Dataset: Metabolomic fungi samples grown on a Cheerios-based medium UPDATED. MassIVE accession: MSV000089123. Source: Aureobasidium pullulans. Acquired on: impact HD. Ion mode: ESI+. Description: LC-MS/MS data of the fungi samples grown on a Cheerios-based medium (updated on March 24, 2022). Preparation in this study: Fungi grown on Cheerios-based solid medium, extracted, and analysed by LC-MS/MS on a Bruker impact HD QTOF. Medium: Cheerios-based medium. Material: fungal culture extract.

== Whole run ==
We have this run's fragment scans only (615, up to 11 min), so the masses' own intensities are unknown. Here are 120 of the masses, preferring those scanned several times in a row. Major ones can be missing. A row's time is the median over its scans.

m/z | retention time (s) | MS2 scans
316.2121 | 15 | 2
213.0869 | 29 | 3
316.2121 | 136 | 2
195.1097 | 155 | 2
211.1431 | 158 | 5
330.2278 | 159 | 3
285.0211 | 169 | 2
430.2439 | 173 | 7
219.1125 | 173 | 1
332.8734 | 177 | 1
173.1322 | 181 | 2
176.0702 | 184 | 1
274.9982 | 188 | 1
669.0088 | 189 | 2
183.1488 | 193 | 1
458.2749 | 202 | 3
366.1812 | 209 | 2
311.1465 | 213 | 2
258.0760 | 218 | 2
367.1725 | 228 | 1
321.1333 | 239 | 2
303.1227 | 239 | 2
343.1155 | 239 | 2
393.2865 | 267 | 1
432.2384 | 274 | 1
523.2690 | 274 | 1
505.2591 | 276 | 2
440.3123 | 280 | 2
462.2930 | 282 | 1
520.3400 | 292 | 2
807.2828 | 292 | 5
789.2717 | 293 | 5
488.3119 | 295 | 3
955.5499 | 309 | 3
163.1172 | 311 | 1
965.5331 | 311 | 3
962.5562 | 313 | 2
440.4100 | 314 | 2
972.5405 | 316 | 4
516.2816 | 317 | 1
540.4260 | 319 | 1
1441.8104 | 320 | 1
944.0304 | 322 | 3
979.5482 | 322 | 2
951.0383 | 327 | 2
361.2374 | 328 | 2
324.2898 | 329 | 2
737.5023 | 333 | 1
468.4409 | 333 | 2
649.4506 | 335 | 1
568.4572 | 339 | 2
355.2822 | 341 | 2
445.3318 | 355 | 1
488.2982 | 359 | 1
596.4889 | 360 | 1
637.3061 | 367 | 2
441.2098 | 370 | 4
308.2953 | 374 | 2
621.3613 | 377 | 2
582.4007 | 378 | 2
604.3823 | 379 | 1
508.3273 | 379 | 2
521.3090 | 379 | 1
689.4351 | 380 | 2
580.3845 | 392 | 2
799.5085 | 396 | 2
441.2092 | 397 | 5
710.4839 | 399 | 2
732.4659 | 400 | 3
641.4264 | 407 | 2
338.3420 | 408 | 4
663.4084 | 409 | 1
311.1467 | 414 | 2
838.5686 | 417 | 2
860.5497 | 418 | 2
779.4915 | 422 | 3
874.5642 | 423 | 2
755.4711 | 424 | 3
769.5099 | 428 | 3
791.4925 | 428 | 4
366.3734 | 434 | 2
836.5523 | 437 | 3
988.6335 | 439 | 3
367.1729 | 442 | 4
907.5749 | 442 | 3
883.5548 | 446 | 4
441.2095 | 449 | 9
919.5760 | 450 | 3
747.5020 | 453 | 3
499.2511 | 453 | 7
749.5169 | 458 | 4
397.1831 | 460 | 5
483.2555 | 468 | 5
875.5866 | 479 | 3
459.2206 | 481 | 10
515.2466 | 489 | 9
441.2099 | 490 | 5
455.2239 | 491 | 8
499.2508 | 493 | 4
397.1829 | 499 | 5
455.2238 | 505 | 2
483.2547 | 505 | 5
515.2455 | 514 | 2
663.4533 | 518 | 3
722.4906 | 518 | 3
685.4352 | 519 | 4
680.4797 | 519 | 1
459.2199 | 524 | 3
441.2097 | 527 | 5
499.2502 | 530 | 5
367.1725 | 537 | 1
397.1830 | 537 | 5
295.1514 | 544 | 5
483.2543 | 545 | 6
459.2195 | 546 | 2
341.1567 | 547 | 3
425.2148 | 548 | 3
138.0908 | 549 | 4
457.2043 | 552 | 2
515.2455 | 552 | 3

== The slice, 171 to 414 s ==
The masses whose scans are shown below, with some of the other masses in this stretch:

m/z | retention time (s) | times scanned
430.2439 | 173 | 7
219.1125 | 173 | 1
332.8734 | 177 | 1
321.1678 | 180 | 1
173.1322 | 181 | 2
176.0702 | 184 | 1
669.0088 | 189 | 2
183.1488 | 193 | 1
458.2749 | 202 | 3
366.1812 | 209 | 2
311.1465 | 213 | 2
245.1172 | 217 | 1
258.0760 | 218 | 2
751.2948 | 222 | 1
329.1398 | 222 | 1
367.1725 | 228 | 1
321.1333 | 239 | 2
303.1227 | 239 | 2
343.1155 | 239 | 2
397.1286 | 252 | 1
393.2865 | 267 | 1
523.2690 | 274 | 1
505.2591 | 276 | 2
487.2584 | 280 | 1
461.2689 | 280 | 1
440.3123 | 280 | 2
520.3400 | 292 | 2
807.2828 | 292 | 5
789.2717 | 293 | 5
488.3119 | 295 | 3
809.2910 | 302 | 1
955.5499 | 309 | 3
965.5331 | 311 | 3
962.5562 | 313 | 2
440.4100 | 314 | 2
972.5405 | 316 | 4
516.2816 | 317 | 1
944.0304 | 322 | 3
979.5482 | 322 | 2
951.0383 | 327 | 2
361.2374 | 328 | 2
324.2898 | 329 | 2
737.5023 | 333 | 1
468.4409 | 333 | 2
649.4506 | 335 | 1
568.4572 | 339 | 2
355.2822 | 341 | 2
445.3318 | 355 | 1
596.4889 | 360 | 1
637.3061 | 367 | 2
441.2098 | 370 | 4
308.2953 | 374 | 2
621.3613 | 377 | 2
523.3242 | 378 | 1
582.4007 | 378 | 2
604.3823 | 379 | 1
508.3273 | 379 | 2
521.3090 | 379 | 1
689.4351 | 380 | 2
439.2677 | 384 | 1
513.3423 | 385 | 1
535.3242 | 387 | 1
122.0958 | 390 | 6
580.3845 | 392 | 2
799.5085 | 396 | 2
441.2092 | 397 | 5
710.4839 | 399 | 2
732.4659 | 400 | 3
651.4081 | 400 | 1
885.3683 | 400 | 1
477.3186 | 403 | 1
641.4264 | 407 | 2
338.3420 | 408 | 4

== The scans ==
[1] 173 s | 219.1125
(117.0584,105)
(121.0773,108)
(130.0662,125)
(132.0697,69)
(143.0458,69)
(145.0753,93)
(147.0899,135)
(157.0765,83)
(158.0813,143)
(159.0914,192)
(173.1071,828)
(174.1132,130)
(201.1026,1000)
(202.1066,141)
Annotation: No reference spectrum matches. Tentative formulas, best first: C12H15N2O2+, score 0.91. If right, neutral C12H14N2O2, [M+H]+. Under C12H15N2O2+: fragment formulas: 201.1026 C12H13N2O+, 173.1071 C11H13N2+, 159.0914 C10H11N2+, 157.0765 C10H9N2+, 145.0753 C9H9N2+. Precursor loses H2O to 201.1026, CH2O2 to 173.1071, C2H4O2 to 159.0914.

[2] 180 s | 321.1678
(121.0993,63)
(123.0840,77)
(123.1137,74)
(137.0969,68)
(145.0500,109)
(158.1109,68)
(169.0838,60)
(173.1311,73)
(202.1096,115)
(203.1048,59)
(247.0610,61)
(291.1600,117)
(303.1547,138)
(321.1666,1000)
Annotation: Best ion formula, uncertain: C16H26NaO5+.

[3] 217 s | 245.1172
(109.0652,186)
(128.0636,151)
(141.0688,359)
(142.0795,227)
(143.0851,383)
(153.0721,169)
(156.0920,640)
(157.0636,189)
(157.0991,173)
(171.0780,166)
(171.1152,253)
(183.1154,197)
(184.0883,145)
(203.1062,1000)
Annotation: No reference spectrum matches. No formula scored well. Precursor loses C2H2O to 203.1062. Fragments with one fitting formula: 143.0851 C11H11+.

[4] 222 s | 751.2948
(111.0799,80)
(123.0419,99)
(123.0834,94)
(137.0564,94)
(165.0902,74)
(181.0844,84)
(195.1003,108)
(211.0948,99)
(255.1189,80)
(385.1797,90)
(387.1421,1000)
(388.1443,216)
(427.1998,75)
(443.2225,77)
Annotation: Best ion formula, uncertain: C38H48NaO14+. This ion alone may not settle the call. Confidence 0.77.
Assigned peaks:
111.0799 = C7H11O+
165.0902 = C10H13O2+
195.1003 = C11H15O3+
255.1189 = C11H20NaO5+
385.1797 = C26H25O3+
443.2225 = C29H31O4+

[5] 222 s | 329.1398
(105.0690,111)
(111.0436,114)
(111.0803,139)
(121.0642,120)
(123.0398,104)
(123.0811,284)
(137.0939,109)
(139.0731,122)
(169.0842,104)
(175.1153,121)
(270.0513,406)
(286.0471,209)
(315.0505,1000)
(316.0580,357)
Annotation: Best ion formula, uncertain: C19H21O5+. A better scan would help confirm this. Much of the strong signal is not assigned to this ion.

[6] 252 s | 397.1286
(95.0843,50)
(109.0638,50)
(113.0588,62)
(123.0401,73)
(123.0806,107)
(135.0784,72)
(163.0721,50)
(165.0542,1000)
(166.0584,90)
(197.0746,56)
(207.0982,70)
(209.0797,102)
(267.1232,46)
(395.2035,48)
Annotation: Likely formula C22H20O7 ([M+H]+, ion C22H21O7+). Confidence 0.77.
Assigned peaks:
109.0638 = C7H9O+
113.0588 = C6H9O2+
165.0542 = C9H9O3+

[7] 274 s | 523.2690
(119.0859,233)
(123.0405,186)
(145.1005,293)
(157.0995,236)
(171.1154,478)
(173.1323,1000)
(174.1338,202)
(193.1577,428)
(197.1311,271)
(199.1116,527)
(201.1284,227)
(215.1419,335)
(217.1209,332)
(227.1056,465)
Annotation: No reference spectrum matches. No formula scored well. Fragments with one fitting formula: 173.1323 C13H17+, 145.1005 C11H13+, 119.0859 C9H11+.

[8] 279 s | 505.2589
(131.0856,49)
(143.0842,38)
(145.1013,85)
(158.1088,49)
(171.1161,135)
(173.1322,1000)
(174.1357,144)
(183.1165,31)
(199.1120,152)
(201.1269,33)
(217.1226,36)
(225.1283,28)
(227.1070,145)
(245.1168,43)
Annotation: Best ion formula, uncertain: C31H37O6+. Confidence 0.52.
Assigned peaks:
131.0856 = C10H11+
145.1013 = C11H13+
171.1161 = C13H15+
173.1322 = C13H17+
199.1120 = C14H15O+
227.1070 = C15H15O2+
245.1168 = C15H17O3+

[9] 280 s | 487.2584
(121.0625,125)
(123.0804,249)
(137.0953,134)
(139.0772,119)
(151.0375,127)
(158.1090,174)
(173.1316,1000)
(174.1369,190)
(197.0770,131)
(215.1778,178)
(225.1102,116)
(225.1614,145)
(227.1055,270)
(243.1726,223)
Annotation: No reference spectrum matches. No formula scored well. Fragments with one fitting formula: 173.1316 C13H17+.

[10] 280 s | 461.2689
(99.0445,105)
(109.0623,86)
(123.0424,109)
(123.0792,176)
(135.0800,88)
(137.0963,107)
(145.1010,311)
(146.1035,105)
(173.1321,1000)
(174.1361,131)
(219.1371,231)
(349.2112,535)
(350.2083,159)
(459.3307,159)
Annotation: Best ion formula, uncertain: C30H37O4+. Confidence 0.55.
Ranked candidates for C30H36O4 [M+H]+:
4,4'-diapolycopenedioic acid, CC(C=CC=C(C)C=CC=C(C)C(=O)O)=CC=CC=C(C)C=CC=C(C)C=CC=C(C)C(=O)O: 0.32
other: 0.68
Assigned peaks:
99.0445 = C5H7O2+
135.0800 = C9H11O+
137.0963 = C9H13O+
145.1010 = C11H13+
173.1321 = C13H17+
219.1371 = C14H19O2+

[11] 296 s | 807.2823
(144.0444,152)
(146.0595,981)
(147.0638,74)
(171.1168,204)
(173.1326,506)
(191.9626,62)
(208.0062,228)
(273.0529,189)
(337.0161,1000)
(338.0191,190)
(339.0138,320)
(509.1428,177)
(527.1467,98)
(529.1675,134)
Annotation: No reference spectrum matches. No formula scored well. Fragments with one fitting formula: 173.1326 C13H17+, 171.1168 C13H15+.

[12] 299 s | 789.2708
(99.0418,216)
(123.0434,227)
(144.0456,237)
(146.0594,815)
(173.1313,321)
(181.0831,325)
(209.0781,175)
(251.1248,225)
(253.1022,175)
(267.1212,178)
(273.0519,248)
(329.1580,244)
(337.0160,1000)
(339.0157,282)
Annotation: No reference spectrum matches. No formula scored well.

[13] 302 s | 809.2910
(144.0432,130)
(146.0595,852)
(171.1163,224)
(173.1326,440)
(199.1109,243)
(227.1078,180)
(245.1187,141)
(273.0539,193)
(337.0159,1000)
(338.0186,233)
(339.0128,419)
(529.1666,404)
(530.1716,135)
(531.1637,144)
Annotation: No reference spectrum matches. No formula scored well. Fragments with one fitting formula: 173.1326 C13H17+, 171.1163 C13H15+.

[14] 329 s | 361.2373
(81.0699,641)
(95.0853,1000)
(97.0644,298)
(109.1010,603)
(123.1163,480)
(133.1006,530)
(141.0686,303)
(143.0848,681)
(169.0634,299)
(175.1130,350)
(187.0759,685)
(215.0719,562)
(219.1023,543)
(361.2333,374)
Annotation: Likely formula C22H32O4 ([M+H]+, ion C22H33O4+). Confidence 0.77.
Assigned peaks:
81.0699 = C6H9+
95.0853 = C7H11+
97.0644 = C6H9O+
109.1010 = C8H13+
123.1163 = C9H15+
133.1006 = C10H13+
143.0848 = C11H11+
187.0759 = C12H11O2+
361.2333 = C22H33O4+ (precursor)

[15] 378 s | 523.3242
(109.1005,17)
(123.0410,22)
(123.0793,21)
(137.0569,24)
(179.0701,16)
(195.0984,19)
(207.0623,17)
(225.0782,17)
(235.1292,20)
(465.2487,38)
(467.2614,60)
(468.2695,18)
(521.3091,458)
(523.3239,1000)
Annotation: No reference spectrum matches. No formula scored well. Precursor loses C4H8 to 467.2614.

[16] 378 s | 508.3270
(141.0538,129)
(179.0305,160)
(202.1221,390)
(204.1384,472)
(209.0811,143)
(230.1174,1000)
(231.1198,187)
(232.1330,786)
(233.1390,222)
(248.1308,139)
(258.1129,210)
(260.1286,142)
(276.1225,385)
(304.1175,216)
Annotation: Best ion formula, uncertain: C28H46NO7+. Confidence 0.60.
Assigned peaks:
141.0538 = C7H9O3+
202.1221 = C13H16NO+
204.1384 = C13H18NO+
230.1174 = C14H16NO2+
232.1330 = C14H18NO2+
258.1129 = C15H16NO3+
260.1286 = C15H18NO3+
276.1225 = C15H18NO4+

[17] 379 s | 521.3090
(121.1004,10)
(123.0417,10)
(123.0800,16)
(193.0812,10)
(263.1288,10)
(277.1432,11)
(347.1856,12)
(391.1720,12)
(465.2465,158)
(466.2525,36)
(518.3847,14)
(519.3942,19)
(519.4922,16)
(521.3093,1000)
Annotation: Likely formula C27H46O8 ([M+Na]+, ion C27H46NaO8+). Confidence 0.80.
Assigned peaks:
121.1004 = C9H13+
277.1432 = C16H21O4+
391.1720 = C19H28NaO7+
465.2465 = C23H38NaO8+
521.3093 = C27H46NaO8+ (precursor)

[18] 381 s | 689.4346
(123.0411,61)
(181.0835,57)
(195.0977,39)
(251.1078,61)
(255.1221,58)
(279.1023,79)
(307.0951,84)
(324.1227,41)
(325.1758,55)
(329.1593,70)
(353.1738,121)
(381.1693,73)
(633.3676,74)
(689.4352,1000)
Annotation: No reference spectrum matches. No formula scored well.

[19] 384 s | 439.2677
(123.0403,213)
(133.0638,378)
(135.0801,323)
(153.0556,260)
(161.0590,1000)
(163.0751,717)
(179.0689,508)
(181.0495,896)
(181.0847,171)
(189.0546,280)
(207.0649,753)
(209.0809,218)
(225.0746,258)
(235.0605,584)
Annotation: Likely formula C24H38O7 ([M+H]+, ion C24H39O7+). Confidence 0.78.
Assigned peaks:
133.0638 = C9H9O+
135.0801 = C9H11O+
161.0590 = C10H9O2+
163.0751 = C10H11O2+
181.0495 = C9H9O4+
189.0546 = C11H9O3+
207.0649 = C11H11O4+
225.0746 = C11H13O5+
235.0605 = C12H11O5+

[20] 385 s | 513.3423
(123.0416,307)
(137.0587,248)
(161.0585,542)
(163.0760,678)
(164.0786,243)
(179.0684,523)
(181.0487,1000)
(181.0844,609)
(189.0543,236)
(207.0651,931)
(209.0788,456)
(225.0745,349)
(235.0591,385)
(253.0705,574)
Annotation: Best ion formula, uncertain: C28H49O8+.

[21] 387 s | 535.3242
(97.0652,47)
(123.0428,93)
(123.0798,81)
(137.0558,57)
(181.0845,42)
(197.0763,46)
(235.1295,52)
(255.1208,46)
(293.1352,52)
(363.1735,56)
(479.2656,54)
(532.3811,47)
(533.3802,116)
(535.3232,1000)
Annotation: Best ion formula, uncertain: C28H48NaO8+. This ion alone may not settle the call.

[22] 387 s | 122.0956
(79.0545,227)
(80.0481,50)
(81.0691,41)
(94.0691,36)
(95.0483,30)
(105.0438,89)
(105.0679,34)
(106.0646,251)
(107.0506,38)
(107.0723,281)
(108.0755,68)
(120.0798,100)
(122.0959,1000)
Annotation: Likely formula C8H11N ([M+H]+, ion C8H12N+). Confidence 0.88.
Ranked candidates for C8H11N [M+H]+:
2,4,6-Trimethylpyridine, Cc1cc(C)nc(C)c1: 0.21
3,5-Xylidine, Cc1cc(C)cc(N)c1: 0.04
2,3-Xylidine, Cc1cccc(N)c1C: 0.03
2,4-Dimethylaniline, Cc1ccc(N)c(C)c1: 0.03
other: 0.69
Assigned peaks:
79.0545 = C6H7+
81.0691 = C6H9+
106.0646 = C7H8N+
107.0723 = C7H9N+•
122.0959 = C8H12N+ (precursor)

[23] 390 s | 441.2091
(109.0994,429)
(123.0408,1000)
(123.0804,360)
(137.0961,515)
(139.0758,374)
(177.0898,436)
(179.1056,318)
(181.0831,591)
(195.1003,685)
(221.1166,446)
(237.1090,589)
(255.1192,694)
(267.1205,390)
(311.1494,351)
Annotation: Likely formula C20H34O9 ([M+Na]+, ion C20H34NaO9+). A better scan would help confirm this. Confidence 0.77.
Assigned peaks:
137.0961 = C9H13O+
139.0758 = C8H11O2+
177.0898 = C11H13O2+
179.1056 = C11H15O2+
195.1003 = C11H15O3+
221.1166 = C13H17O3+
237.1090 = C11H18NaO4+
255.1192 = C11H20NaO5+
267.1205 = C12H20NaO5+
311.1494 = C16H23O6+

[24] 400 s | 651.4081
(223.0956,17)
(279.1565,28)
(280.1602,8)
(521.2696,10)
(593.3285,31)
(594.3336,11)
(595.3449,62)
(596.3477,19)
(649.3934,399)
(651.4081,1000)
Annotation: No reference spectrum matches. Tentative formulas, best first: C34H60NaO10+, score 0.67. If right, neutral C34H60O10, [M+Na]+. Under C34H60NaO10+: assigned ions: 595.3449 C30H52NaO10+, 593.3285 C30H50NaO10+, 279.1565 C14H24NaO4+, 223.0956 C12H15O4+. Precursor loses C4H8 to 595.3449.

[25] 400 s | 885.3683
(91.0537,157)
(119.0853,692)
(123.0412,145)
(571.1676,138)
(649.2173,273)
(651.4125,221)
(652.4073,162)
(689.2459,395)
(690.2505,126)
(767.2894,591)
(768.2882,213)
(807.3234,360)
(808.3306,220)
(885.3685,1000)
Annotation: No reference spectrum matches. No formula scored well. Fragments with one fitting formula: 119.0853 C9H11+, 91.0537 C7H7+.

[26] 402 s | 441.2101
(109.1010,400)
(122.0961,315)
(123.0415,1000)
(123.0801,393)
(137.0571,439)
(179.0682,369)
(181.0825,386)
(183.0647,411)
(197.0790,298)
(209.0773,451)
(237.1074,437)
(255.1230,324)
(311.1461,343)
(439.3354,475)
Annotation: Likely formula C20H34O9 ([M+Na]+, ion C20H34NaO9+). A better scan would help confirm this. Confidence 0.79.
Assigned peaks:
109.1010 = C8H13+
179.0682 = C8H12NaO3+
183.0647 = C9H11O4+
197.0790 = C8H14NaO4+
255.1230 = C13H19O5+
311.1461 = C14H24NaO6+

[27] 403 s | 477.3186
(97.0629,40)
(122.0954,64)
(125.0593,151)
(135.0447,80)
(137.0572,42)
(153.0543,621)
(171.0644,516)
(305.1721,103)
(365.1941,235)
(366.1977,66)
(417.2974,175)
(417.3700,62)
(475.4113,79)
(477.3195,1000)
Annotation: Likely formula C26H46O6 ([M+Na]+, ion C26H46NaO6+). Confidence 0.88.
Ranked candidates for C26H46O6 [M+Na]+:
CCCCC(CC)COC(=O)C1CCC(OC(C)=O)CC1C(=O)OCC(CC)CCCC (in silico): 0.06
CCCCC(CC)COC(=O)C1CC(OC(C)=O)CC(C(=O)OCC(CC)CCCC)C1 (in silico): 0.04
other: 0.90
Assigned peaks:
97.0629 = C4H10NaO+
125.0593 = C7H9O2+
135.0447 = C8H7O2+
153.0543 = C8H9O3+
171.0644 = C8H11O4+
305.1721 = C16H26NaO4+
365.1941 = C18H30NaO6+
417.2974 = C24H42NaO4+
477.3195 = C26H46NaO6+ (precursor)

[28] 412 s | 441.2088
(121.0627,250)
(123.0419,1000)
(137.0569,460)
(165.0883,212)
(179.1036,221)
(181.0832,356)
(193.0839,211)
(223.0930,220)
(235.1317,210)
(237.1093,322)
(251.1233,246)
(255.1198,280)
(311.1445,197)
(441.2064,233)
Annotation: Likely formula C20H34O9 ([M+Na]+, ion C20H34NaO9+). A better scan would help confirm this. Confidence 0.72.
Assigned peaks:
121.0627 = C6H10NaO+
165.0883 = C8H14NaO2+
179.1036 = C9H16NaO2+
193.0839 = C9H14NaO3+
223.0930 = C10H16NaO4+
235.1317 = C14H19O3+
237.1093 = C11H18NaO4+
255.1198 = C11H20NaO5+
441.2064 = C20H34NaO9+ (precursor)

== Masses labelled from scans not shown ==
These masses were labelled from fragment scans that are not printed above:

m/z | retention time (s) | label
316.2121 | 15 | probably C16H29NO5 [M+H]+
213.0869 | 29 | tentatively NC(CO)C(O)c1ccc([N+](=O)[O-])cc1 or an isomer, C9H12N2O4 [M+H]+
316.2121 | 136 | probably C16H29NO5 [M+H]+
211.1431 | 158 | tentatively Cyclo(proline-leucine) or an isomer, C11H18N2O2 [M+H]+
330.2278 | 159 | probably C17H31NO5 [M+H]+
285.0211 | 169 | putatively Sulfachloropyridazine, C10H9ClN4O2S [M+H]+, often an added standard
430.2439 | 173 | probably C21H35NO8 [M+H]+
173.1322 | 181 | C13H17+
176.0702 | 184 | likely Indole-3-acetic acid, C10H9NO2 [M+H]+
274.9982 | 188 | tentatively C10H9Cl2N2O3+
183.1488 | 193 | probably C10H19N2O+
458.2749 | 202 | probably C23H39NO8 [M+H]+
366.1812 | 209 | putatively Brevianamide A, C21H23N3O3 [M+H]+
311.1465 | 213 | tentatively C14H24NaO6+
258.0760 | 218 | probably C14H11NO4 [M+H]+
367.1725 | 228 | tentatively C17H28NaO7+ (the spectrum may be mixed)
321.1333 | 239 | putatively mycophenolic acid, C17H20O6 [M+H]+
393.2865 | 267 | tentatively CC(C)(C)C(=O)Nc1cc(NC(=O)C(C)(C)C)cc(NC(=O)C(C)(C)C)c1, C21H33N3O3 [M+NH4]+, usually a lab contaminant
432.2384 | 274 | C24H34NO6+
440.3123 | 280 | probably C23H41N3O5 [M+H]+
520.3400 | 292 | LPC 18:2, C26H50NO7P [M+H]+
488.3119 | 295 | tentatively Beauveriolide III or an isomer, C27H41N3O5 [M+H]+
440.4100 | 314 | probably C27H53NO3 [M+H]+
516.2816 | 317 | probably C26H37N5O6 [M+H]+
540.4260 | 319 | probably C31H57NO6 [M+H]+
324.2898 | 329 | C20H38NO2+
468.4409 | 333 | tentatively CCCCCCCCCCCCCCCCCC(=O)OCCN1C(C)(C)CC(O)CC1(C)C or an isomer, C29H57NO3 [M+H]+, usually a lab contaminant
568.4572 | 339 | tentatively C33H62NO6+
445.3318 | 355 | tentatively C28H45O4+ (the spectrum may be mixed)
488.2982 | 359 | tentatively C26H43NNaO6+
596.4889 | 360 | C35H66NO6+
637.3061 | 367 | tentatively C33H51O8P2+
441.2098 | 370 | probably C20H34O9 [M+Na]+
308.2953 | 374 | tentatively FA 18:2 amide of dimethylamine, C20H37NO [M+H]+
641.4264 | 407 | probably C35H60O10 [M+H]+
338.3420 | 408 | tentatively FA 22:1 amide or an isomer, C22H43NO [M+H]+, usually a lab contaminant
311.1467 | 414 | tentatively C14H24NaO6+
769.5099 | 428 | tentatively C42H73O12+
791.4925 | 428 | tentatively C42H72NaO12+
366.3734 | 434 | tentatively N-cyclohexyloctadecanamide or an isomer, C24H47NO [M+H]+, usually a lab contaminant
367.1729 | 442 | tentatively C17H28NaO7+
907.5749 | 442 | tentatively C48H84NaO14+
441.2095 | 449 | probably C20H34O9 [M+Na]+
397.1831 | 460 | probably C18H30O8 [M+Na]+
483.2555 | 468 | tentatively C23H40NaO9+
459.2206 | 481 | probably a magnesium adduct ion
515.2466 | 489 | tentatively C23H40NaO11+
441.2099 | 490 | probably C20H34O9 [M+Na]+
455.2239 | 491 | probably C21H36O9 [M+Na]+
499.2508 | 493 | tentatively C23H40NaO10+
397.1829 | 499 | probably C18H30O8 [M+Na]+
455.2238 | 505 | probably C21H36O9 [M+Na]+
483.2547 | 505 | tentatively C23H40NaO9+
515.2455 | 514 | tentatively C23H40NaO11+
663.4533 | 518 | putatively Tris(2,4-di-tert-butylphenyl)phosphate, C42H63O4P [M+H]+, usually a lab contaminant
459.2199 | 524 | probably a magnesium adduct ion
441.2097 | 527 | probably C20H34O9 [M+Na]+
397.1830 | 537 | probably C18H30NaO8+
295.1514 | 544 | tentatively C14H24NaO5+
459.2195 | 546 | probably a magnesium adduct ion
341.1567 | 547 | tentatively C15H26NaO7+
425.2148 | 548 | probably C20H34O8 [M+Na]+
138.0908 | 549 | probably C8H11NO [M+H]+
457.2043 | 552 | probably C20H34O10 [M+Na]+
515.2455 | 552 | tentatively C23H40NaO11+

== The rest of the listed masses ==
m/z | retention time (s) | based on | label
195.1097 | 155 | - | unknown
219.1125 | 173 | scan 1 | unknown
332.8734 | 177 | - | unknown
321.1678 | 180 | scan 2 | tentatively C16H26NaO5+
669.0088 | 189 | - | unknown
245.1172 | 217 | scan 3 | unknown
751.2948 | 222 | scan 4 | tentatively C38H48NaO14+
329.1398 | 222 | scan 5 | tentatively C19H21O5+ (the spectrum may be mixed)
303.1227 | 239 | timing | probably [M+H-H2O]+ of the molecule that gives 321.1333 (putatively mycophenolic acid)
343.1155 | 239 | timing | probably [M+Na]+ of the molecule that gives 321.1333 (putatively mycophenolic acid)
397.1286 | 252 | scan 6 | probably C22H20O7 [M+H]+
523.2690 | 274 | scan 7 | unknown
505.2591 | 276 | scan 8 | tentatively C31H37O6+
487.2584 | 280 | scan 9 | unknown
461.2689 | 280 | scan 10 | tentatively C30H37O4+
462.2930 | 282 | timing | probably [M+Na]+ of the molecule that gives 440.3123 (C23H41N3O5)
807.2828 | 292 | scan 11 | unknown
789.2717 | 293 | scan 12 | unknown
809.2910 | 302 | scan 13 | unknown
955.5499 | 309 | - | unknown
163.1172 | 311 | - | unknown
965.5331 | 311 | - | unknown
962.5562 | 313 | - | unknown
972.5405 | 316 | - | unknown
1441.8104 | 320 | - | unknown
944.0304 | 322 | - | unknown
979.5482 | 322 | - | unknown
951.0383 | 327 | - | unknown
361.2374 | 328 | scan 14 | probably C22H32O4 [M+H]+
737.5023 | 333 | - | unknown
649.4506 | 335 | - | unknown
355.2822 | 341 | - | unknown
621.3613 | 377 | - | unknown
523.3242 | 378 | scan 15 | unknown
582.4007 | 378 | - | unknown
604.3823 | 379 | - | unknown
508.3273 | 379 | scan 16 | tentatively C28H46NO7+
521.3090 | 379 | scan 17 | probably C27H46O8 [M+Na]+
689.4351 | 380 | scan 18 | unknown
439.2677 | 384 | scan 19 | probably C24H38O7 [M+H]+
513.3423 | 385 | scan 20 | tentatively C28H49O8+
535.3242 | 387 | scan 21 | tentatively C28H48NaO8+
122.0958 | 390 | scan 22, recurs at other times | probably C8H11N [M+H]+ (perhaps background, or a peak's tail)
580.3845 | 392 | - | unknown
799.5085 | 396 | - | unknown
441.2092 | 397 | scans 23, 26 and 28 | probably C20H34O9 [M+Na]+
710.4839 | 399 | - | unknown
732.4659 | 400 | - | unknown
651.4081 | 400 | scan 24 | unknown
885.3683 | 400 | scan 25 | unknown
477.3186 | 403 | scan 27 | probably C26H46O6 [M+Na]+
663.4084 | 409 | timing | probably [M+Na]+ of the molecule that gives 641.4264 (C35H60O10)
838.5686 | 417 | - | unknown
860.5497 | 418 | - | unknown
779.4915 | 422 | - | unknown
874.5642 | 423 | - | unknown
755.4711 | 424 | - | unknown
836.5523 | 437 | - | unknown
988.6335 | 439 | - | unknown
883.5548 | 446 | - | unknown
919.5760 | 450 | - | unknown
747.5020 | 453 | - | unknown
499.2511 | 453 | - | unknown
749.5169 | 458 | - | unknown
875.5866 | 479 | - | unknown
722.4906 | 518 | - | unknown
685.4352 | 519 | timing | probably [M+Na]+ of the molecule that gives 663.4533 (putatively Tris(2,4-di-tert-butylphenyl)phosphate), usually a lab contaminant
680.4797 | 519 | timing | probably [M+NH4]+ of the molecule that gives 663.4533 (putatively Tris(2,4-di-tert-butylphenyl)phosphate), usually a lab contaminant
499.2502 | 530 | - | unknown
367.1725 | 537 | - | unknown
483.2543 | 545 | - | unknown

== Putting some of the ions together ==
- At 239 s, 3 masses probably come from one molecule, putatively mycophenolic acid (C17H20O6): 321.1333 [M+H]+, 343.1155 [M+Na]+ and 303.1227 [M+H-H2O]+.
- At 280 s, 2 masses probably come from one molecule, C23H41N3O5: 440.3123 [M+H]+ and 462.2930 [M+Na]+.
- At 407 s, 2 masses probably come from one molecule, C35H60O10: 641.4264 [M+H]+ and 663.4084 [M+Na]+.
- At 518 s, 3 masses probably come from one molecule, putatively Tris(2,4-di-tert-butylphenyl)phosphate (C42H63O4P), usually a lab contaminant: 663.4533 [M+H]+, 685.4352 [M+Na]+ and 680.4797 [M+NH4]+.